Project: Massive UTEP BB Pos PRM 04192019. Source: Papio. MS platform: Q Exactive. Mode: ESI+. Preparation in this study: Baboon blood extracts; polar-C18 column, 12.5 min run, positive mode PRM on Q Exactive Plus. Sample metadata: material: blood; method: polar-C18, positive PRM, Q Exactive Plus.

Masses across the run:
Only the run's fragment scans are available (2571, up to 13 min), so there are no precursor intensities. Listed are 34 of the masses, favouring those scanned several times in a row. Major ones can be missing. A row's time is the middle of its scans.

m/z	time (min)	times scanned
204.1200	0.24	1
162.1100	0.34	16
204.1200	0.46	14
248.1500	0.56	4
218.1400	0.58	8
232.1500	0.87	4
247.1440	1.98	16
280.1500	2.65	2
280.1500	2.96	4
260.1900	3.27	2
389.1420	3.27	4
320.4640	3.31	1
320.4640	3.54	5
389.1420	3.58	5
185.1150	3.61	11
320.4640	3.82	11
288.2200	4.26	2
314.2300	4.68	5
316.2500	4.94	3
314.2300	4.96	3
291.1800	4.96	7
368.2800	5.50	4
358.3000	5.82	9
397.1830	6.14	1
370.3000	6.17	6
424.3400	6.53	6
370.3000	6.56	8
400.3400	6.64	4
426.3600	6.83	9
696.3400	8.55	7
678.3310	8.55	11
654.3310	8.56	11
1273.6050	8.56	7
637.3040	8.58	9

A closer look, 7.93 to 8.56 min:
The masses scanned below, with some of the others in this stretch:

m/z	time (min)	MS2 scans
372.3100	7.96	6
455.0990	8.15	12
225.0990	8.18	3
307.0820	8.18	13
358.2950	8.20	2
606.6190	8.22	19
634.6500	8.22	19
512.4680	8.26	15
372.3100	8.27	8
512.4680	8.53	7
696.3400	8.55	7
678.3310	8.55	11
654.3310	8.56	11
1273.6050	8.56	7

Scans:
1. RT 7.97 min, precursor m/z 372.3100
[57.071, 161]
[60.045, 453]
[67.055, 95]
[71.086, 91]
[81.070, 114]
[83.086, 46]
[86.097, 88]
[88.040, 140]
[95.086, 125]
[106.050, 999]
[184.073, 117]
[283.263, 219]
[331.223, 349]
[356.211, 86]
Fragments: 283.263 C18H35O2+, 106.050 C3H8NO3+, 95.086 C7H11+, 88.040 C3H6NO2+, 60.045 C2H6NO+, 57.071 C4H9+. The ion is C21H42NO4+. (p = 1.00) Class: Carboxylic acids and derivatives.

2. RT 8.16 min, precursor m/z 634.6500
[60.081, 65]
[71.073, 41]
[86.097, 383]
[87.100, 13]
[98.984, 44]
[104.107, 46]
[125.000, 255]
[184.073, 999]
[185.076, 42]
Fragments with one fitting formula: 86.097 C5H12N+, 60.081 C3H10N+.

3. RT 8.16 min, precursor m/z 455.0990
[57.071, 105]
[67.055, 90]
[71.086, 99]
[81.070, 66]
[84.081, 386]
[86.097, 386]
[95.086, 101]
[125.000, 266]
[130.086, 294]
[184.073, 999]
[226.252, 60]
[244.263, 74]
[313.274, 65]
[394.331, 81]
Fragments with one fitting formula: 95.086 C7H11+, 86.097 C5H12N+, 84.081 C5H10N+, 71.086 C5H11+, 57.071 C4H9+.

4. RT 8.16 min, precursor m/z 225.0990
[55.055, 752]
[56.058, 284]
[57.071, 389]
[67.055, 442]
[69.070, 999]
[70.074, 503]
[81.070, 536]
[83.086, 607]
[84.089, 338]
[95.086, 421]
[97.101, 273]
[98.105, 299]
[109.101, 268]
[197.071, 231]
Reads as inorganic or metal-containing ion. This scan alone may not settle the call. (p = 0.78)

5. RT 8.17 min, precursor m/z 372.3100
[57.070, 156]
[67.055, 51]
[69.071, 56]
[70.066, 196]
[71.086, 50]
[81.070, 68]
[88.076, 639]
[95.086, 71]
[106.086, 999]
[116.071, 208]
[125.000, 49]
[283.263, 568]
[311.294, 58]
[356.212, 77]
Best ion formula, uncertain: C21H42NO4+. This scan alone may not settle the call. (p = 0.82)

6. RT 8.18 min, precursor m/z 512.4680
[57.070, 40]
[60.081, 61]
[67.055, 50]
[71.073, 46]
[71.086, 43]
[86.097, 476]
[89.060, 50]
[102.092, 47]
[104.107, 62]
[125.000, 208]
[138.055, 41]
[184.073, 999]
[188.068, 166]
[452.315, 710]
Fragments with one fitting formula: 104.107 C5H14NO+, 89.060 C4H9O2+, 86.097 C5H12N+, 60.081 C3H10N+.

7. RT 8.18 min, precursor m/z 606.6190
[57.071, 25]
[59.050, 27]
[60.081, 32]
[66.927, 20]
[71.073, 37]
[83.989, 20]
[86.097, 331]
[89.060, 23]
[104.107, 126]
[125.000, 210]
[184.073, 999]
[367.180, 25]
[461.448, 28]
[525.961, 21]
Fragments with one fitting formula: 104.107 C5H14NO+, 86.097 C5H12N+.

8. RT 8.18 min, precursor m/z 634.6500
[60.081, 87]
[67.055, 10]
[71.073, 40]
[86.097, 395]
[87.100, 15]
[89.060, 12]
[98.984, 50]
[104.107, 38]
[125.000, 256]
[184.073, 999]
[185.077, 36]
Fragments with one fitting formula: 86.097 C5H12N+, 60.081 C3H10N+.

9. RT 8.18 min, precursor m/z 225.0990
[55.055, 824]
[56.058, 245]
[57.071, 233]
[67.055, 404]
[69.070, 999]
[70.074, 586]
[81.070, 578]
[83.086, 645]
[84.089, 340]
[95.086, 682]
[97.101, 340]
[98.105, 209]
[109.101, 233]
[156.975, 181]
Reads as inorganic or metal-containing ion. This scan alone may not settle the call. (p = 0.78)

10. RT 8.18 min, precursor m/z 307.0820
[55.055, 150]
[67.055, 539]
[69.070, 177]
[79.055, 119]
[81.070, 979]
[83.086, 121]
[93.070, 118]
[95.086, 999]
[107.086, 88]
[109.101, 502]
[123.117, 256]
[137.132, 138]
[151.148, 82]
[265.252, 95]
Fragments with one fitting formula: 109.101 C8H13+, 95.086 C7H11+, 81.070 C6H9+, 69.070 C5H9+, 67.055 C5H7+. Tentative formulas, best first: C15H15O7+ 0.61.

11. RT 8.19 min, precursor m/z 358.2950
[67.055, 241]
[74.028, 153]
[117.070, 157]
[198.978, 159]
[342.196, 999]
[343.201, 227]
The ion is C20H40NO4+. This scan alone may not settle the call.

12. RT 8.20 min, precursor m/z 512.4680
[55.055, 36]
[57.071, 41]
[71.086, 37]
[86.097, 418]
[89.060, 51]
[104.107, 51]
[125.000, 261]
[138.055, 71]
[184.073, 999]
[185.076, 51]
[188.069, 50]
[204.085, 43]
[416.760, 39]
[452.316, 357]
Fragments with one fitting formula: 104.107 C5H14NO+, 89.060 C4H9O2+, 86.097 C5H12N+.

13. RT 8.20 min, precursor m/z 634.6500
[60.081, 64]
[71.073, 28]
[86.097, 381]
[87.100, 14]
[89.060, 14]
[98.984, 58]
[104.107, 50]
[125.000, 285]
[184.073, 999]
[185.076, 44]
Fragments with one fitting formula: 104.107 C5H14NO+, 86.097 C5H12N+, 60.081 C3H10N+.

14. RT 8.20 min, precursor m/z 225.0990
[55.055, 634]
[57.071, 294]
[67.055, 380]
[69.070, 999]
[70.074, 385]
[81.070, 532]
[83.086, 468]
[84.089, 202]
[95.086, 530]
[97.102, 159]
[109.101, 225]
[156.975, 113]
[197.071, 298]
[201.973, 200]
Reads as inorganic or metal-containing ion. This scan alone may not settle the call. (p = 0.78)

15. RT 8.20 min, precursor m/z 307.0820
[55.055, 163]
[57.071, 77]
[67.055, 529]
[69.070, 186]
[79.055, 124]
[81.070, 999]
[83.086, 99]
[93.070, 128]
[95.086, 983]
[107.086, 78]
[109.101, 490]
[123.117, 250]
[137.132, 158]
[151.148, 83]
Fragments with one fitting formula: 109.101 C8H13+, 95.086 C7H11+, 81.070 C6H9+, 69.070 C5H9+, 67.055 C5H7+. Tentative formulas, best first: C15H15O7+ 0.66.

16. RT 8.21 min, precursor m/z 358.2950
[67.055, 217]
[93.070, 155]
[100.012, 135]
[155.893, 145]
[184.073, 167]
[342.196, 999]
The ion is C20H40NO4+. This scan alone may not settle the call.

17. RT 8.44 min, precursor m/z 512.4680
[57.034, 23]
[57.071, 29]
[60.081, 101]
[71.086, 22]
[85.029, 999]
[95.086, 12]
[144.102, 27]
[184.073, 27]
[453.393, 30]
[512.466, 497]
acylcarnitine; CAR 24:0; C31H61NO4; [M+H]+.

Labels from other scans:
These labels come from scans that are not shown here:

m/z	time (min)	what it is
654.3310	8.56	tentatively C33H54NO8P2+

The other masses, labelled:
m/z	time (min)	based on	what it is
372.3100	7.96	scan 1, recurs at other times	C21H42NO4+ (perhaps background, or a peak's tail)
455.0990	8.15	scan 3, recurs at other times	unknown (perhaps background, or a peak's tail)
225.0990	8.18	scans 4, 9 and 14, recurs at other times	probably an inorganic or metal-containing ion (perhaps background, or a peak's tail)
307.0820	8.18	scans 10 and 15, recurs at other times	unknown (perhaps background, or a peak's tail)
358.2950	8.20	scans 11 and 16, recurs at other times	probably C20H40NO4+ (perhaps background, or a peak's tail)
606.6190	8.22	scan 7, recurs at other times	unknown (perhaps background, or a peak's tail)
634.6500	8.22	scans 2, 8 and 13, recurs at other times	unknown (perhaps background, or a peak's tail)
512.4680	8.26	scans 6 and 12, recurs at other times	unknown (perhaps background, or a peak's tail)
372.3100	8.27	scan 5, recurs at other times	tentatively C21H42NO4+ (perhaps background, or a peak's tail)
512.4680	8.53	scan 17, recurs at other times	CAR 24:0, C31H61NO4 [M+H]+ (perhaps background, or a peak's tail)
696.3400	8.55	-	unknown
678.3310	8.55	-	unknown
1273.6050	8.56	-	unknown